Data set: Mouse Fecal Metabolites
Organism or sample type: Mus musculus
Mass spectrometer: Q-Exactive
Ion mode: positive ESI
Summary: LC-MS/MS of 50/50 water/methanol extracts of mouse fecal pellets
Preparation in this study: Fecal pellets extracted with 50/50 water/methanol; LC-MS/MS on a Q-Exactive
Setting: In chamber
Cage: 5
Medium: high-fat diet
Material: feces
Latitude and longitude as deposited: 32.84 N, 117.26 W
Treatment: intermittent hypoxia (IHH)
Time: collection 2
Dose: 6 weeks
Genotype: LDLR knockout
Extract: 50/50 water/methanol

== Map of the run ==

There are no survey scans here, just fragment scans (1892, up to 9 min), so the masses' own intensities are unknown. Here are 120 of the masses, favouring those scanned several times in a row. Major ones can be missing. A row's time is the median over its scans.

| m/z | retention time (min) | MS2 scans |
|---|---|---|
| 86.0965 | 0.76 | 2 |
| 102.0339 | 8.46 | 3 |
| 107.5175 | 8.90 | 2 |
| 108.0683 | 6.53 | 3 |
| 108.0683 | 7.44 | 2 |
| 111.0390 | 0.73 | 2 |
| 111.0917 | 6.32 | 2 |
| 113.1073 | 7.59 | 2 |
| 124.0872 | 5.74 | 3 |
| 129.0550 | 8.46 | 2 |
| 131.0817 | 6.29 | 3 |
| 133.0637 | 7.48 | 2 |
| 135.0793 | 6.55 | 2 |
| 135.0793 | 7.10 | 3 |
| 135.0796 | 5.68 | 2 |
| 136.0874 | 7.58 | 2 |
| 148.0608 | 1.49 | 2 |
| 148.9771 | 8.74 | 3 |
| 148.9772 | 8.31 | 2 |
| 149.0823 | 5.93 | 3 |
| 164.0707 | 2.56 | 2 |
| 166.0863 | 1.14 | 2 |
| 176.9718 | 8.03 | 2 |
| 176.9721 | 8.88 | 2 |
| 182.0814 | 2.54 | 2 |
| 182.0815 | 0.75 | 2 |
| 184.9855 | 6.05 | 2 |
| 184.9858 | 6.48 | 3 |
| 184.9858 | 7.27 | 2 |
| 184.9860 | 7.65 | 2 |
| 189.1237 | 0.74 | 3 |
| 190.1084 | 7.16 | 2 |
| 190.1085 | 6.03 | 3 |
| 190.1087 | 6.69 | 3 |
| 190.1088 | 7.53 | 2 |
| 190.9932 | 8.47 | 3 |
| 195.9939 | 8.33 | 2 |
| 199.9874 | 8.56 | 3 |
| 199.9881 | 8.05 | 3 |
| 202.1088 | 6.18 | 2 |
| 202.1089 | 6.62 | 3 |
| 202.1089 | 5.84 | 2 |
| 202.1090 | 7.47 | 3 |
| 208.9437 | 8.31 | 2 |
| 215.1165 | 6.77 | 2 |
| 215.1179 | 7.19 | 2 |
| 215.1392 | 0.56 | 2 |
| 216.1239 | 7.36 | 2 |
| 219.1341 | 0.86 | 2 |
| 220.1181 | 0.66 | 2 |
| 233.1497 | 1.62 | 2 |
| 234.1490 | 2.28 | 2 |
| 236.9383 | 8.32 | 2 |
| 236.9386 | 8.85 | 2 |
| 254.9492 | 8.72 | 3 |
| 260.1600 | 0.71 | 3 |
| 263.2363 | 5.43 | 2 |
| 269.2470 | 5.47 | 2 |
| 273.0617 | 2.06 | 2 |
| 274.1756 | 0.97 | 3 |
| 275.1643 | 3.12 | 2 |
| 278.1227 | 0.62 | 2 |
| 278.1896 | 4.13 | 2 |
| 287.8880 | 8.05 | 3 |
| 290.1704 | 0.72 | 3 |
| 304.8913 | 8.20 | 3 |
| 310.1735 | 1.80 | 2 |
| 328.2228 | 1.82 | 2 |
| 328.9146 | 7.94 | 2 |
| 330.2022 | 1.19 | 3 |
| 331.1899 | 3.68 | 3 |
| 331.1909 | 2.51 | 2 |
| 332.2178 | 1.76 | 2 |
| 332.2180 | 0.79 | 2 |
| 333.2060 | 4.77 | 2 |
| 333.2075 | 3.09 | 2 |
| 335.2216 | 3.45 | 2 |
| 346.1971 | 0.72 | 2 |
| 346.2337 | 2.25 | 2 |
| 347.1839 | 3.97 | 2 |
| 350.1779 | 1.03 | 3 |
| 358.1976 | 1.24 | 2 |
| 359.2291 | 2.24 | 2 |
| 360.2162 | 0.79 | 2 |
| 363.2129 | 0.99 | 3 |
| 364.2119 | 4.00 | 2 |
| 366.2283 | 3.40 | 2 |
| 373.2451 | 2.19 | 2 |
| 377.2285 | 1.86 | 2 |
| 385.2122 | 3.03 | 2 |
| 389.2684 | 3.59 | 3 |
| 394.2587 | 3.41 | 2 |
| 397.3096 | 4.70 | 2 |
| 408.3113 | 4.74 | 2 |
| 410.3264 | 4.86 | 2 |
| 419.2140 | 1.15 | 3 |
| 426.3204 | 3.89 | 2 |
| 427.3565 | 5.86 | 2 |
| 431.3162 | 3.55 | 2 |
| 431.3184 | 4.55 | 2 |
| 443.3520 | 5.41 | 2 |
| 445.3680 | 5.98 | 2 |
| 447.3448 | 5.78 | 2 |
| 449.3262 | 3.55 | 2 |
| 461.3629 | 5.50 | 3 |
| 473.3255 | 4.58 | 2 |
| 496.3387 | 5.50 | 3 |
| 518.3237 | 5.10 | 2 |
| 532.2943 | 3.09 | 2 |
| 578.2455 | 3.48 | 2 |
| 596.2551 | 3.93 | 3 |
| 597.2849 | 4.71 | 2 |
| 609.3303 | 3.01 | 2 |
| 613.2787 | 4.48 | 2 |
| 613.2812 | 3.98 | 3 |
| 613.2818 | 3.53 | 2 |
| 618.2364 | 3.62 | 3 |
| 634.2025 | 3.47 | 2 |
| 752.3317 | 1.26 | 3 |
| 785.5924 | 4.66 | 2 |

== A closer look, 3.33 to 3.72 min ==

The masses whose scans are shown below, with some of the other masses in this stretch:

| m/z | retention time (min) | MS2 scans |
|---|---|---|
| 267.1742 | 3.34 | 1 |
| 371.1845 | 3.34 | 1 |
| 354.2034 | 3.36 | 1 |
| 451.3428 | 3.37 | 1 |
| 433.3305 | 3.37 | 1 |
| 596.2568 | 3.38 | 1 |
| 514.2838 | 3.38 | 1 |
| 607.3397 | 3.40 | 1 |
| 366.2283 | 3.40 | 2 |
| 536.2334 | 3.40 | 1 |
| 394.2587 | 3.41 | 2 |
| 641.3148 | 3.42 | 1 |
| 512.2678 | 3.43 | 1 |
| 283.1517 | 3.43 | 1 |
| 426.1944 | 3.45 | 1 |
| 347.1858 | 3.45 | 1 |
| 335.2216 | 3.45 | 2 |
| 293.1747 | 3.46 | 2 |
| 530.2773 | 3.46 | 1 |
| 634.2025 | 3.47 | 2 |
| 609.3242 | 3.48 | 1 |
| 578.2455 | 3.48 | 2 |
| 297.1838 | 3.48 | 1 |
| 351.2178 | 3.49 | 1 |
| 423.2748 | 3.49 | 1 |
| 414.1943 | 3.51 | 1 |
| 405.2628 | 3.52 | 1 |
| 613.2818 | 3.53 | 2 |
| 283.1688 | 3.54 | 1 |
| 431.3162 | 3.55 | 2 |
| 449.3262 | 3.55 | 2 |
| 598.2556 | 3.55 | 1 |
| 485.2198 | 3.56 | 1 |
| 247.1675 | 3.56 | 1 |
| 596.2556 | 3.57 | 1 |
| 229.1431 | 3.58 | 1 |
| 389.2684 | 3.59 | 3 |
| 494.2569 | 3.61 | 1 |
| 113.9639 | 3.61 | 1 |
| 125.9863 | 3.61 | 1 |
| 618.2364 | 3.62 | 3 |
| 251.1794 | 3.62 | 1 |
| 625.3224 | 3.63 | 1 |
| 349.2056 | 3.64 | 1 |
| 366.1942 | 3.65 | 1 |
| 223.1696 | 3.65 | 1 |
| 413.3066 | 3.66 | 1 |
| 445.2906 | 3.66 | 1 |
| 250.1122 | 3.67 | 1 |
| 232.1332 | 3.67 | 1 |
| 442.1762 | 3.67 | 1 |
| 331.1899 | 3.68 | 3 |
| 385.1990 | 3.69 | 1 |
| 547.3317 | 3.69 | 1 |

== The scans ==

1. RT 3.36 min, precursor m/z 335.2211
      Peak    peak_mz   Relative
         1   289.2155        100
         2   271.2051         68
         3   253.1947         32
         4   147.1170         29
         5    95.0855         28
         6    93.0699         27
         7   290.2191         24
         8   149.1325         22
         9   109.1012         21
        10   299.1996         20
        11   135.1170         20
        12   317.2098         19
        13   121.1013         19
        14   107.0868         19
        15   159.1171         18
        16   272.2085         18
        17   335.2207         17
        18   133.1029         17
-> Ion C20H31O4+, likely [M+H]+ of C20H30O4; structure open.
Structure candidates for C20H30O4 [M+H]+, most likely first:
- Agathic acid, C=C1CCC2C(C)(C(=O)O)CCCC2(C)C1CCC(C)=CC(=O)O (0.17)
- C=CC1(C)CC(O)C2(CCC3C(C)(C(=O)O)CCCC3(C)C2=O)C1 (0.11)
- CC1(C(=O)O)CCCC2(C)C3CCC4CC3(CCC12)CC4C(=O)O (0.07)
- something else (0.65)
Peaks:
- m/z 93.0699 C7H9+
- m/z 95.0855 C7H11+
- m/z 107.0868 C8H11+
- m/z 109.1012 C8H13+
- m/z 121.1013 C9H13+
- m/z 135.1170 C10H15+
- m/z 147.1170 C11H15+
- m/z 149.1325 C11H17+
- m/z 159.1171 C12H15+
- m/z 253.1947 C19H25+
- m/z 271.2051 C19H27O+
- m/z 289.2155 C19H29O2+
- m/z 299.1996 C20H27O2+
- m/z 317.2098 C20H29O3+
- m/z 335.2207 C20H31O4+ precursor

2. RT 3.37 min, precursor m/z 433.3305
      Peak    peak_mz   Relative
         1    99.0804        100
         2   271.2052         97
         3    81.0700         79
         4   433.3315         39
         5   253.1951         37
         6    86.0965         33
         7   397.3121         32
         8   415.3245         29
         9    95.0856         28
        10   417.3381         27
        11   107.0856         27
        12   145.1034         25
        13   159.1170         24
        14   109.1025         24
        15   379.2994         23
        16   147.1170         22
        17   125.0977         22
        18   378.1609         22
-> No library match. Formula: undetermined. Mass differences fit 3 H2O to 379.2994. Small ions: 159.1170 C12H15+, 147.1170 C11H15+, 107.0856 C8H11+, 95.0856 C7H11+, 86.0965 C5H12N+, 81.0700 C6H9+. Often a marker: 86.0965 (leucine or isoleucine immonium); isomers are possible.

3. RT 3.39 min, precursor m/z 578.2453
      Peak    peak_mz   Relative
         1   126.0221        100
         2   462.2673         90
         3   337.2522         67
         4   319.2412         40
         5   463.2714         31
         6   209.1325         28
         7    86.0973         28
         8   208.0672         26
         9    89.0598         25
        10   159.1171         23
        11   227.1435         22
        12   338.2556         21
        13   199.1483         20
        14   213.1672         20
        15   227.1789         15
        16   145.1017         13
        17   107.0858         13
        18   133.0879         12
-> [M+H-H2O]+ of C26H45NO10S2; a weak lead is 3-Sulfocholyltaurine, CC(CCC(=O)NCCS(=O)(=O)O)C1CCC2C3C(O)CC4CC(OS(=O)(=O)O)CCC4(C)C3CC(O)C12C or something close to it. Class: Steroids and steroid derivatives.
Structure candidates, most likely first:
- 3-Sulfocholyltaurine, CC(CCC(=O)NCCS(=O)(=O)O)C1CCC2C3C(O)CC4CC(OS(=O)(=O)O)CCC4(C)C3CC(O)C12C as [M+H-H2O]+ (0.20)
- CC(CCC(=O)NCCS(=O)(=O)O)C1CCC2C3C(OS(=O)(=O)O)CC4CC(O)CCC4(C)C3CC(O)C12C as [M+H-H2O]+ (0.07)
- CC(CCC(=O)NCCS(=O)(=O)O)C1CCC2C3C(O)C=C4CC(OS(=O)(=O)O)CCC4(C)C3CCC12C as [M+H]+ (0.06)
- something else (0.67)
Peaks:
- m/z 86.0973 C5H12N+
- m/z 89.0598 C4H9O2+
- m/z 107.0858 C8H11+
- m/z 126.0221 C2H8NO3S+
- m/z 133.0879 C9H11N+•
- m/z 145.1017 C11H13+
- m/z 159.1171 C12H15+
- m/z 199.1483 C15H19+
- m/z 209.1325 C16H17+
- m/z 213.1672 C13H25S+
- m/z 227.1435 C16H19O+
- m/z 227.1789 C17H23+
- m/z 319.2412 C24H31+
- m/z 337.2522 C24H33O+
- m/z 462.2673 C22H40NO9+

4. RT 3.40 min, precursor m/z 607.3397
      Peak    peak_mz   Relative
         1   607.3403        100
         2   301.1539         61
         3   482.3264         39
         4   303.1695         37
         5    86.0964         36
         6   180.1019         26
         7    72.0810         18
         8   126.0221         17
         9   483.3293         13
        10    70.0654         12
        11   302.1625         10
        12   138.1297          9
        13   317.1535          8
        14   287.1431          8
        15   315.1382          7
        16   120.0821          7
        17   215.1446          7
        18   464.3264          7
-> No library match. Formula: undetermined. Small ions: 86.0964 C5H12N+, 72.0810 C4H10N+, 70.0654 C4H8N+. Often a marker: 86.0964 (leucine or isoleucine immonium), 70.0654 (proline immonium); isomers are possible.

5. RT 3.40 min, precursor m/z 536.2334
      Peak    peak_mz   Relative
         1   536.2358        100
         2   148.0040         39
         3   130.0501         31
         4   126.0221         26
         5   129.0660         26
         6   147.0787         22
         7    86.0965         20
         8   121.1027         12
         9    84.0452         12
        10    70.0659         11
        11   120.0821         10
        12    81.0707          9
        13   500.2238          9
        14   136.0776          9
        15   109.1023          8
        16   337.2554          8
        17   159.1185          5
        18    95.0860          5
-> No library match. Formula: undetermined. Small ions: 130.0501 C5H8NO3+, 109.1023 C8H13+, 95.0860 C7H11+, 86.0965 C5H12N+, 84.0452 C4H6NO+, 81.0707 C6H9+, 70.0659 C4H8N+. Often a marker: 86.0965 (leucine or isoleucine immonium), 84.0452 (glutamate or glutamine fragment), 70.0659 (proline immonium); isomers are possible.

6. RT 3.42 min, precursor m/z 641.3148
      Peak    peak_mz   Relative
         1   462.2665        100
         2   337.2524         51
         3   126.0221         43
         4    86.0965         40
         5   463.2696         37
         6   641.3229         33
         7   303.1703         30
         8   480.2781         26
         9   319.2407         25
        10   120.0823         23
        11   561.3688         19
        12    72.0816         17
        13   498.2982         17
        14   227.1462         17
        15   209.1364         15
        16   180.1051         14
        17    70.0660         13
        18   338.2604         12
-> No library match. Formula: undetermined. Small ions: 86.0965 C5H12N+, 72.0816 C4H10N+, 70.0660 C4H8N+. Often a marker: 86.0965 (leucine or isoleucine immonium); isomers are possible.

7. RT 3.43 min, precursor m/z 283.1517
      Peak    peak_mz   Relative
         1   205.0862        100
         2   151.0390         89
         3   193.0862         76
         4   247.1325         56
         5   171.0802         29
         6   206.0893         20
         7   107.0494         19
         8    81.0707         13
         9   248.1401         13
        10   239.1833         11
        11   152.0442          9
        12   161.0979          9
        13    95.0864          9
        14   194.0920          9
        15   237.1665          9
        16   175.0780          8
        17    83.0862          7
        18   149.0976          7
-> Ion C15H23O5+, likely [M+H]+ of C15H22O5; structure open.
Peaks:
- m/z 81.0707 C6H9+
- m/z 83.0862 C6H11+
- m/z 95.0864 C7H11+
- m/z 107.0494 C7H7O+
- m/z 151.0390 C8H7O3+
- m/z 171.0802 C12H11O+
- m/z 193.0862 C11H13O3+
- m/z 205.0862 C12H13O3+
- m/z 247.1325 C15H19O3+
- m/z 248.1401 C15H20O3+•

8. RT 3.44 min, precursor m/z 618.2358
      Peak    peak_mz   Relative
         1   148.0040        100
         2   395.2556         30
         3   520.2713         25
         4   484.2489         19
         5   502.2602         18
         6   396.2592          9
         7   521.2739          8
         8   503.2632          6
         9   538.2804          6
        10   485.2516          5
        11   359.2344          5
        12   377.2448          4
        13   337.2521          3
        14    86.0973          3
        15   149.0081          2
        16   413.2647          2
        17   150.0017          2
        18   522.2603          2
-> [M+Na]+ of C26H45NO10S2; a weak lead is 3-Sulfocholyltaurine, CC(CCC(=O)NCCS(=O)(=O)O)C1CCC2C3C(O)CC4CC(OS(=O)(=O)O)CCC4(C)C3CC(O)C12C or something close to it. Class: Steroids and steroid derivatives.
Structure candidates for C26H45NO10S2 [M+Na]+, most likely first:
- 3-Sulfocholyltaurine, CC(CCC(=O)NCCS(=O)(=O)O)C1CCC2C3C(O)CC4CC(OS(=O)(=O)O)CCC4(C)C3CC(O)C12C (0.14)
- CC(CCC(=O)NCCS(=O)(=O)O)C1CCC2C3C(OS(=O)(=O)O)CC4CC(O)CCC4(C)C3CC(O)C12C (0.09)
- CC(CCC(=O)NCCS(=O)(=O)O)C1CCC2C3C(OS(=O)(=O)O)C(O)C4CC(O)CCC4(C)C3CCC12C (0.07)
- something else (0.70)
Peaks:
- m/z 520.2713 C26H43NNaO6S+
- m/z 538.2804 C26H45NNaO7S+

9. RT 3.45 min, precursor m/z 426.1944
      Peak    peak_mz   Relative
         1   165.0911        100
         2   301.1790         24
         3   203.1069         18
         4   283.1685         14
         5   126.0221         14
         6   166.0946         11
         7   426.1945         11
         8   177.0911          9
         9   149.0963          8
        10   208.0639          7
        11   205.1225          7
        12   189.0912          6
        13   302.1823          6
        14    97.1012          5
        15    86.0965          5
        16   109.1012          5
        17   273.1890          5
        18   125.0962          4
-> Ion C21H32NO6S+, likely [M+H]+ of C21H31NO6S; structure open.
Peaks:
- m/z 86.0965 C5H12N+
- m/z 97.1012 C7H13+
- m/z 109.1012 C8H13+
- m/z 125.0962 C8H13O+
- m/z 126.0221 C2H8NO3S+
- m/z 149.0963 C10H13O+
- m/z 165.0911 C10H13O2+
- m/z 177.0911 C11H13O2+
- m/z 189.0912 C12H13O2+
- m/z 203.1069 C13H15O2+
- m/z 205.1225 C13H17O2+
- m/z 208.0639 C7H14NO4S+
- m/z 273.1890 C15H29O2S+
- m/z 283.1685 C19H23O2+
- m/z 301.1790 C19H25O3+
- m/z 426.1945 C21H32NO6S+ precursor

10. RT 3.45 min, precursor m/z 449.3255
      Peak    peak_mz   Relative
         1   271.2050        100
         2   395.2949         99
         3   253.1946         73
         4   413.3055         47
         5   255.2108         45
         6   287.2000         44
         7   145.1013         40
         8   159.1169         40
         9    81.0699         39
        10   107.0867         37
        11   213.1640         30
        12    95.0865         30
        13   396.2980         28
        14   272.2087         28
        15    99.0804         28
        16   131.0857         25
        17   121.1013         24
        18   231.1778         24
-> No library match. Formula: undetermined. Mass differences fit 2 H2O to 413.3055, 3 H2O to 395.2949. Small ions: 159.1169 C12H15+, 145.1013 C11H13+, 131.0857 C10H11+, 121.1013 C9H13+, 107.0867 C8H11+, 95.0865 C7H11+, 81.0699 C6H9+.

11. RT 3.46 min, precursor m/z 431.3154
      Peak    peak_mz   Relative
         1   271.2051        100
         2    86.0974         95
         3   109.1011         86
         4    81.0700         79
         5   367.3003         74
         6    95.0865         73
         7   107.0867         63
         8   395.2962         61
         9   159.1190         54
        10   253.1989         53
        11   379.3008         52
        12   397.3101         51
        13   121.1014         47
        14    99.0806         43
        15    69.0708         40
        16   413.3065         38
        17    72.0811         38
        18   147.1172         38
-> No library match. Formula: undetermined. Mass differences fit H2O to 413.3065, 2 H2O to 395.2962, CH2O2 + H2O to 367.3003. Small ions: 147.1172 C11H15+, 121.1014 C9H13+, 109.1011 C8H13+, 107.0867 C8H11+, 95.0865 C7H11+, 86.0974 C5H12N+, 81.0700 C6H9+, 72.0811 C4H10N+, 69.0708 C5H9+. Often a marker: 86.0974 (leucine or isoleucine immonium); isomers are possible.

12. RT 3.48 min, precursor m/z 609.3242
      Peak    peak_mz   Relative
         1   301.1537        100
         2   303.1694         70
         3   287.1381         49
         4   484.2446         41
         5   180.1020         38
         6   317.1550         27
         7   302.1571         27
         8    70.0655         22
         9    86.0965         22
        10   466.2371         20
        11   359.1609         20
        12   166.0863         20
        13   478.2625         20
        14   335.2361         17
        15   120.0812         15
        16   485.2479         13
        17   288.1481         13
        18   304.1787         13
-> Ion C33H45N4O7+, likely [M+H]+ of C33H44N4O7; structure open.
Structure candidates for C33H44N4O7 [M+H]+, most likely first:
- CCC1=C(C)C(Cc2[nH]c(Cc3[nH]c(CC4NC(=O)C(C)=C4CCO)c(C)c3CCC(=O)O)c(CCC(=O)O)c2C)NC1=O (0.10)
- something else (0.90)
Peaks:
- m/z 70.0655 C4H8N+
- m/z 86.0965 C5H12N+
- m/z 120.0812 C8H10N+
- m/z 166.0863 C9H12NO2+
- m/z 180.1020 C10H14NO2+
- m/z 287.1381 C16H19N2O3+
- m/z 288.1481 C19H18N3+
- m/z 301.1537 C17H21N2O3+
- m/z 303.1694 C17H23N2O3+
- m/z 304.1787 C17H24N2O3+•
- m/z 317.1550 C22H21O2+
- m/z 335.2361 C24H31O+
- m/z 359.1609 C19H23N2O5+
- m/z 484.2446 C26H34N3O6+

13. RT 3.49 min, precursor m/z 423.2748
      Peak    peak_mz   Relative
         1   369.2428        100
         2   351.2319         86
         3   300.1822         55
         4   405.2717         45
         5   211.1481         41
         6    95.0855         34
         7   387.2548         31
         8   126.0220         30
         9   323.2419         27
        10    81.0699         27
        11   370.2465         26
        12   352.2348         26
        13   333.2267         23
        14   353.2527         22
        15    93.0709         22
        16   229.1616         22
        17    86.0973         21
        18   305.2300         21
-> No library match. Formula: undetermined. Mass differences fit 2 H2O to 387.2548, 3 H2O to 369.2428. Small ions: 95.0855 C7H11+, 93.0709 C7H9+, 86.0973 C5H12N+, 81.0699 C6H9+. Often a marker: 86.0973 (leucine or isoleucine immonium); isomers are possible.

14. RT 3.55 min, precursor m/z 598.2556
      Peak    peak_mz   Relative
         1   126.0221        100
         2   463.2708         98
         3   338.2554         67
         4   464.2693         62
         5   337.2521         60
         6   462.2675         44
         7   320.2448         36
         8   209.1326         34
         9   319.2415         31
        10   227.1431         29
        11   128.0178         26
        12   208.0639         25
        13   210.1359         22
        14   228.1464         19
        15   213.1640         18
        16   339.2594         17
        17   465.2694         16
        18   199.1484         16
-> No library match. Formula: undetermined.

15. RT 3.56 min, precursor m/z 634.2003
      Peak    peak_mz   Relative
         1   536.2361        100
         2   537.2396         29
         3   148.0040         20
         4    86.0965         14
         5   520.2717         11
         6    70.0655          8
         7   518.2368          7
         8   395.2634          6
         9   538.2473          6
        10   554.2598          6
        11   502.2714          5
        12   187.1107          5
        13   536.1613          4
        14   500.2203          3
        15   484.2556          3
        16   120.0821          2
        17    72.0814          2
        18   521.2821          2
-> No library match. Formula: undetermined. Small ions: 86.0965 C5H12N+, 70.0655 C4H8N+.

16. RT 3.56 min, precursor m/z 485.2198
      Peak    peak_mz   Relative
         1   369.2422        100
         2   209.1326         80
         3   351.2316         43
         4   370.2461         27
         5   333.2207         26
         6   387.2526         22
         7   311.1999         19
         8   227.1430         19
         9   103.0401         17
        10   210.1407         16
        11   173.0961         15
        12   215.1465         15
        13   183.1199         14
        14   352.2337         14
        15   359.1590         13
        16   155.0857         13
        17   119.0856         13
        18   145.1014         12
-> Ion C24H37O8S+, likely [M+H]+ of C24H36O8S; structure open. Class: Steroids and steroid derivatives.
Peaks:
- m/z 103.0401 C4H7O3+
- m/z 119.0856 C9H11+
- m/z 145.1014 C11H13+
- m/z 155.0857 C12H11+
- m/z 173.0961 C12H13O+
- m/z 183.1199 C11H19S+
- m/z 209.1326 C16H17+
- m/z 210.1407 C16H18+•
- m/z 215.1465 C12H23OS+
- m/z 227.1430 C16H19O+
- m/z 311.1999 C21H27O2+
- m/z 387.2526 C24H35O4+

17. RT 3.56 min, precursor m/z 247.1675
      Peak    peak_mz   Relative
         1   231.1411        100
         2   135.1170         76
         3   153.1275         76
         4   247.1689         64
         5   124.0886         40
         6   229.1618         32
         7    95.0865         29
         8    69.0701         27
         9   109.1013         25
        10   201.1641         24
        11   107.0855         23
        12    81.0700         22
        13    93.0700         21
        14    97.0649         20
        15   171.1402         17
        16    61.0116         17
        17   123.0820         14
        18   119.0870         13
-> Ion formula C16H23O2+; adduct and structure open.
Structure candidates, most likely first:
- 10-phenoxydecanoic acid, O=C(O)CCCCCCCCCOc1ccccc1 as [M+H-H2O]+ (0.06)
- C=CCCCCCCCC(=O)Oc1ccccc1 as [M+H]+ (in silico) (0.05)
- something else (0.89)
Peaks:
- m/z 69.0701 C5H9+
- m/z 81.0700 C6H9+
- m/z 93.0700 C7H9+
- m/z 95.0865 C7H11+
- m/z 97.0649 C6H9O+
- m/z 107.0855 C8H11+
- m/z 109.1013 C8H13+
- m/z 135.1170 C10H15+
- m/z 153.1275 C10H17O+
- m/z 201.1641 C15H21+
- m/z 247.1689 C16H23O2+ precursor

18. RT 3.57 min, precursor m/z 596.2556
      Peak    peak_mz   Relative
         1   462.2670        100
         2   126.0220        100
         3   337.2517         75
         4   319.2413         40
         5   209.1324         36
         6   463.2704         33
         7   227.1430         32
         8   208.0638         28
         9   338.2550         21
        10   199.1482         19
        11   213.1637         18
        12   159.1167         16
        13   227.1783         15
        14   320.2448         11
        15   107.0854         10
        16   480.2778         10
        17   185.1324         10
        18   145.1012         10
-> Elutes with scan 8, and the two masses fit one molecule, C26H45NO10S2, as [M+Na]+ there and [M+H]+ here. [M+H]+ of C26H45NO10S2; a weak lead is 3-Sulfocholyltaurine, CC(CCC(=O)NCCS(=O)(=O)O)C1CCC2C3C(O)CC4CC(OS(=O)(=O)O)CCC4(C)C3CC(O)C12C or something close to it. Class: Steroids and steroid derivatives.
Structure candidates for C26H45NO10S2 [M+H]+, most likely first:
- 3-Sulfocholyltaurine, CC(CCC(=O)NCCS(=O)(=O)O)C1CCC2C3C(O)CC4CC(OS(=O)(=O)O)CCC4(C)C3CC(O)C12C (0.40)
- CC(CCC(=O)NCCS(=O)(=O)O)C1CCC2C3C(OS(=O)(=O)O)CC4CC(O)CCC4(C)C3CC(O)C12C (0.13)
- CC(CCC(=O)NCCS(=O)(=O)O)C1CCC2C3C(OS(=O)(=O)O)C(O)C4CC(O)CCC4(C)C3CCC12C (0.06)
- something else (0.41)
Peaks:
- m/z 107.0854 C8H11+
- m/z 126.0220 C2H8NO3S+
- m/z 145.1012 C11H13+
- m/z 159.1167 C12H15+
- m/z 185.1324 C14H17+
- m/z 199.1482 C15H19+
- m/z 208.0638 C7H14NO4S+
- m/z 209.1324 C16H17+
- m/z 213.1637 C16H21+
- m/z 227.1430 C16H19O+
- m/z 227.1783 C17H23+
- m/z 319.2413 C24H31+
- m/z 337.2517 C24H33O+
- m/z 462.2670 C22H40NO9+
- m/z 480.2778 C22H42NO10+

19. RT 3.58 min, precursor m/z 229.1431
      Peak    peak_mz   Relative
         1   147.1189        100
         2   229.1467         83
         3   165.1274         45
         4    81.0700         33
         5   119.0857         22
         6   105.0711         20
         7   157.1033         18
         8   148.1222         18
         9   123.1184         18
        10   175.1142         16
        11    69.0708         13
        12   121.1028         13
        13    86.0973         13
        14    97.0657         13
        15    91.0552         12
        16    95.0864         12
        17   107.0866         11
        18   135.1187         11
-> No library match. Formula: undetermined. Mass differences fit CH2O2 + H2O to 165.1274. Small ions: 107.0866 C8H11+, 97.0657 C6H9O+, 95.0864 C7H11+, 86.0973 C5H12N+, 81.0700 C6H9+, 69.0708 C5H9+.

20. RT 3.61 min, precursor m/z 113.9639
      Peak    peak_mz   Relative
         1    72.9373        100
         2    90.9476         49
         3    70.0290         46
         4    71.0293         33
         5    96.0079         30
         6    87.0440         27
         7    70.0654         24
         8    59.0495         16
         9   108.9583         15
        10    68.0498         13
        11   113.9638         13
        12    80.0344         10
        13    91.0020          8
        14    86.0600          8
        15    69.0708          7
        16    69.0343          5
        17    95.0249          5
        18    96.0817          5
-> Probably not a sample metabolite as such: iron adduct ion, FeC2H4NO+.

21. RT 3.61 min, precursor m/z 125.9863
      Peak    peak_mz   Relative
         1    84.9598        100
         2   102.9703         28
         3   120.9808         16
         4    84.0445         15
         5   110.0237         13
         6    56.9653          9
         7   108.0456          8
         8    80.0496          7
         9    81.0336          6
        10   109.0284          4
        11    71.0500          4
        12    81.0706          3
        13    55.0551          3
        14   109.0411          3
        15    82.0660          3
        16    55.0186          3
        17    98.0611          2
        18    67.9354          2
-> Probably not a sample metabolite as such: calcium adduct ion, CaC3H4NO2+.

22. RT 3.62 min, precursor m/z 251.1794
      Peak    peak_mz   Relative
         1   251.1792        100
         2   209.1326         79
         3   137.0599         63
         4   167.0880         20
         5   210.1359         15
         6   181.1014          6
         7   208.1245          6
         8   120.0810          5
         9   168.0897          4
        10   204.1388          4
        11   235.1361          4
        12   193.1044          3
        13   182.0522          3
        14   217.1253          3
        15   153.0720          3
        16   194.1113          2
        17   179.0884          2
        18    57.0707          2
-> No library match. Formula: undetermined. Mass differences fit C3H6 to 209.1326.

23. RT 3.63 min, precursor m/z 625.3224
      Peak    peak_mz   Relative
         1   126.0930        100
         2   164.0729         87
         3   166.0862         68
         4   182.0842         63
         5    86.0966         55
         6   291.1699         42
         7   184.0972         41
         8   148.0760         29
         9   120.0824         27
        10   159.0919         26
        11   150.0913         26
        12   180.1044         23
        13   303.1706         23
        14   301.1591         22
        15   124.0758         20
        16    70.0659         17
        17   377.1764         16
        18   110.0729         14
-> Tentative composition C33H45N4O8+.
Peaks:
- m/z 70.0659 C4H8N+
- m/z 86.0966 C5H12N+
- m/z 124.0758 C7H10NO+
- m/z 148.0760 C9H10NO+
- m/z 150.0913 C9H12NO+
- m/z 159.0919 C10H11N2+
- m/z 166.0862 C9H12NO2+
- m/z 182.0842 C12H10N2+•
- m/z 184.0972 C9H14NO3+
- m/z 291.1699 C16H23N2O3+
- m/z 303.1706 C17H23N2O3+
- m/z 377.1764 C24H25O4+

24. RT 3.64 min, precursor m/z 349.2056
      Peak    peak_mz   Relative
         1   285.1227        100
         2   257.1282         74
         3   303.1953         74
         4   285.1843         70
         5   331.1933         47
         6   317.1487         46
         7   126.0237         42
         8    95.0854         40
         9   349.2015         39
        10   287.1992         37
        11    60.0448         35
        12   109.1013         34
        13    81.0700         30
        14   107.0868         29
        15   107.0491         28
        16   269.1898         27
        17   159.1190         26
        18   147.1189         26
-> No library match. Formula: undetermined. Small ions: 109.1013 C8H13+, 107.0868 C8H11+, 95.0854 C7H11+, 81.0700 C6H9+, 60.0448 C2H6NO+.

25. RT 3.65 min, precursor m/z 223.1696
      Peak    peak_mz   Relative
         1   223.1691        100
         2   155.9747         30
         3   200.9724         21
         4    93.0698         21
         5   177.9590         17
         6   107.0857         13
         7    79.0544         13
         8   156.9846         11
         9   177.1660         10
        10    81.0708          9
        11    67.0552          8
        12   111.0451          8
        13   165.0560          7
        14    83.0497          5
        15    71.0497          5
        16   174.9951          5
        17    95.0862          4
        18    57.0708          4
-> Ion C14H23O2+, likely [M+H]+ of C14H22O2; structure open.

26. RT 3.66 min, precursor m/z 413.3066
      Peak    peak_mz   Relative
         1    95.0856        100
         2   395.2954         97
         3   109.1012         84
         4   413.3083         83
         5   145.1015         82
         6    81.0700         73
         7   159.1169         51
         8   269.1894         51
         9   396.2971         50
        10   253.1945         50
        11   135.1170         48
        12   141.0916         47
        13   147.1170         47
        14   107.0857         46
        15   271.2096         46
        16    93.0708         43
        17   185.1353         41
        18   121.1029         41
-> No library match. Formula: undetermined. Mass differences fit H2O to 395.2954. Small ions: 159.1169 C12H15+, 147.1170 C11H15+, 145.1015 C11H13+, 141.0916 C8H13O2+, 135.1170 C10H15+, 109.1012 C8H13+, 107.0857 C8H11+, 95.0856 C7H11+, 93.0708 C7H9+, 81.0700 C6H9+.

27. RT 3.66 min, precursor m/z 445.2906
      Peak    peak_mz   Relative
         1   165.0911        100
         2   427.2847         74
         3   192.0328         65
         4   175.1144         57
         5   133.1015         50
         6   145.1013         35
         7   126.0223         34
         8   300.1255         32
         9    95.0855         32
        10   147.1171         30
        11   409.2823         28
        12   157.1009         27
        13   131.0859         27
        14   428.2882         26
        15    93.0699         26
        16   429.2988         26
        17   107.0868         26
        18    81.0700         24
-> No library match. Formula: undetermined. Small ions: 157.1009 C12H13+, 147.1171 C11H15+, 145.1013 C11H13+, 133.1015 C10H13+, 131.0859 C10H11+, 95.0855 C7H11+, 93.0699 C7H9+, 81.0700 C6H9+.

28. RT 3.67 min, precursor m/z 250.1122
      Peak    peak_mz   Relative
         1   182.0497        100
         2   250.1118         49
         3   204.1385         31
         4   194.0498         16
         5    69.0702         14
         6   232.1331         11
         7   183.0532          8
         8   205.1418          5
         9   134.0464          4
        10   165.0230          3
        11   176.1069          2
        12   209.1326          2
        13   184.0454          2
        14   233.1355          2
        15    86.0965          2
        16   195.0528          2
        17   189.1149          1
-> Tentatively N-(3-methylbut-2-enyl)-2-methylsulfanyl-7H-purin-6-amine, CSc1nc(NCC=C(C)C)c2[nH]cnc2n1 (C11H15N5S, [M+H]+). Class: Imidazopyrimidines.
Structure candidates for C11H15N5S [M+H]+, most likely first:
- N-(3-methylbut-2-enyl)-2-methylsulfanyl-7H-purin-6-amine, CSc1nc(NCC=C(C)C)c2[nH]cnc2n1 (0.69)
- something else (0.31)
Peaks:
- m/z 69.0702 C5H9+
- m/z 182.0497 C6H8N5S+
- m/z 194.0498 C7H8N5S+
- m/z 204.1385 C11H16N4+•
- m/z 250.1118 C11H16N5S+ precursor

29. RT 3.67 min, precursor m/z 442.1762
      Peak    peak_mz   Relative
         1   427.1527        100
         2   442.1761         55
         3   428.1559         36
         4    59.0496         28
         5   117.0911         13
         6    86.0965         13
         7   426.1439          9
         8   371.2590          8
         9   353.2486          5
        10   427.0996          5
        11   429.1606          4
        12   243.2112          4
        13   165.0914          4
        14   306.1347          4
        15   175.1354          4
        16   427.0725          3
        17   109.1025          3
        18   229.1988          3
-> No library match. Formula: undetermined. Small ions: 86.0965 C5H12N+, 59.0496 C3H7O+.

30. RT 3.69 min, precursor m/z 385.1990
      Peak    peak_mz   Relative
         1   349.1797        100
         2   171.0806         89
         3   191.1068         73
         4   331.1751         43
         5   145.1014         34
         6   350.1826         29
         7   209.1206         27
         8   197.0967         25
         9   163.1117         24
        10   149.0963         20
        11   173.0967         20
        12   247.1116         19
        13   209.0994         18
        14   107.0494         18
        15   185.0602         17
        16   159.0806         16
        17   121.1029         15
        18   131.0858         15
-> Tentative composition C23H29O5+.
Peaks:
- m/z 107.0494 C7H7O+
- m/z 131.0858 C10H11+
- m/z 145.1014 C11H13+
- m/z 149.0963 C10H13O+
- m/z 159.0806 C11H11O+
- m/z 163.1117 C11H15O+
- m/z 171.0806 C12H11O+
- m/z 173.0967 C12H13O+
- m/z 185.0602 C12H9O2+
- m/z 191.1068 C12H15O2+
- m/z 197.0967 C14H13O+
- m/z 349.1797 C23H25O3+

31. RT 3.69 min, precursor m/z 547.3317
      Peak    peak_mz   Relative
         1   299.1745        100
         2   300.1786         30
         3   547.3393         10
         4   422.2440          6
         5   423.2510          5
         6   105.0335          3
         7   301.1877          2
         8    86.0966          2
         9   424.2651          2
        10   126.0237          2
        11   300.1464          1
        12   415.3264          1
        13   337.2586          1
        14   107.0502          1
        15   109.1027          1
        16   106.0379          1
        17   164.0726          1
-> Tentative composition C32H43N4O4+. This scan alone may not settle the call.
Peaks:
- m/z 299.1745 C18H23N2O2+
- m/z 422.2440 C25H32N3O3+
- m/z 423.2510 C27H35O4+

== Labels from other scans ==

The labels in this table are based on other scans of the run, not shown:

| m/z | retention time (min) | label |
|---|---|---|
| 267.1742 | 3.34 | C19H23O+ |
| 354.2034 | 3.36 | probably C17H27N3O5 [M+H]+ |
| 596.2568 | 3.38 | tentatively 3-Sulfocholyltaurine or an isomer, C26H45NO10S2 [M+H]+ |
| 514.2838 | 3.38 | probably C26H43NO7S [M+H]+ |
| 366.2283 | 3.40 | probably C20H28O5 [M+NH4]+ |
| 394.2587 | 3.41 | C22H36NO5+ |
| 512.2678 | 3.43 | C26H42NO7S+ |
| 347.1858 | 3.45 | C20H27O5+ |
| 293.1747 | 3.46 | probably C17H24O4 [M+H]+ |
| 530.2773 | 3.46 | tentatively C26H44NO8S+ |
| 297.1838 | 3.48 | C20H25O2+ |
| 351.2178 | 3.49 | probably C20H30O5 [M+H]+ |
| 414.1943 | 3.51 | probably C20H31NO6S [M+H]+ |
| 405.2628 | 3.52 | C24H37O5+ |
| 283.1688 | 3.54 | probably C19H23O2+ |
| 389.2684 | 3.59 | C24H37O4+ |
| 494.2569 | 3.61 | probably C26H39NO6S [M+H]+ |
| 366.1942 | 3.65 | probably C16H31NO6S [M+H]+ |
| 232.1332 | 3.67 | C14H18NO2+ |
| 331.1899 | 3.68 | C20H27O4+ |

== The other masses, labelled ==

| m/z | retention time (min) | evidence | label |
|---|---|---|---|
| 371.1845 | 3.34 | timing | probably [M+Na]+ of the molecule that gives 366.2283 (C20H28O5) |
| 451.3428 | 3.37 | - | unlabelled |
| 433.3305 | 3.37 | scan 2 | unlabelled |
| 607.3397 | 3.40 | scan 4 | unlabelled |
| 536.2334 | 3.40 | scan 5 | unlabelled |
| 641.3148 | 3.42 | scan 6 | unlabelled |
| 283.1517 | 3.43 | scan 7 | probably C15H22O5 [M+H]+ |
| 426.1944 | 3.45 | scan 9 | probably C21H31NO6S [M+H]+ |
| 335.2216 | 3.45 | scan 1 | probably C20H30O4 [M+H]+ |
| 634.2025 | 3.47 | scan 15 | unlabelled |
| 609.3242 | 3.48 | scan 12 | probably C33H44N4O7 [M+H]+ |
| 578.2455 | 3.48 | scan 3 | tentatively 3-Sulfocholyltaurine or an isomer, C26H45NO10S2 [M+H-H2O]+ |
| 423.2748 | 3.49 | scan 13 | unlabelled |
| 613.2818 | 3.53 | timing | probably [M+NH4]+ of the molecule that gives 596.2556 (tentatively 3-Sulfocholyltaurine or an isomer) |
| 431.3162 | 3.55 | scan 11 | unlabelled |
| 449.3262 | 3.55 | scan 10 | unlabelled |
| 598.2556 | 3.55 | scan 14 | unlabelled |
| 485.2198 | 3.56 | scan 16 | probably C24H36O8S [M+H]+ |
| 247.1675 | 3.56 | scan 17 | C16H23O2+ |
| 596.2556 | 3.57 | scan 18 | tentatively 3-Sulfocholyltaurine or an isomer, C26H45NO10S2 [M+H]+ |
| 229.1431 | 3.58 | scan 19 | unlabelled |
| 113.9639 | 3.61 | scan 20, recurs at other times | probably an iron adduct ion (perhaps background, or a peak's tail) |
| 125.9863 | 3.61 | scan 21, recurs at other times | probably a calcium adduct ion (perhaps background, or a peak's tail) |
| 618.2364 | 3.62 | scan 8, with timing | probably [M+Na]+ of the molecule that gives 596.2556 (tentatively 3-Sulfocholyltaurine or an isomer) |
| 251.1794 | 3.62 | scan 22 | unlabelled |
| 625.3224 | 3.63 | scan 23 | tentatively C33H45N4O8+ |
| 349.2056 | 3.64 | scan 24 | unlabelled |
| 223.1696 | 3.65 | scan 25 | probably C14H22O2 [M+H]+ |
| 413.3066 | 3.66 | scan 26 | unlabelled |
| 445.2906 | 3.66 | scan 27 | unlabelled |
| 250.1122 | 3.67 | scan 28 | tentatively N-(3-methylbut-2-enyl)-2-methylsulfanyl-7H-purin-6-amine, C11H15N5S [M+H]+ |
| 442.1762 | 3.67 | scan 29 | unlabelled |
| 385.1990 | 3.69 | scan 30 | tentatively C23H29O5+ |
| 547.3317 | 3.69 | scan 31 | tentatively C32H43N4O4+ |

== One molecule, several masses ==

- At 3.40 min, 2 masses probably come from one molecule, C20H28O5: 366.2283 [M+NH4]+ and 371.1845 [M+Na]+.
- At 3.57 min, 3 masses probably come from one molecule, tentatively 3-Sulfocholyltaurine or an isomer (C26H45NO10S2): 596.2556 [M+H]+, 618.2364 [M+Na]+ and 613.2818 [M+NH4]+.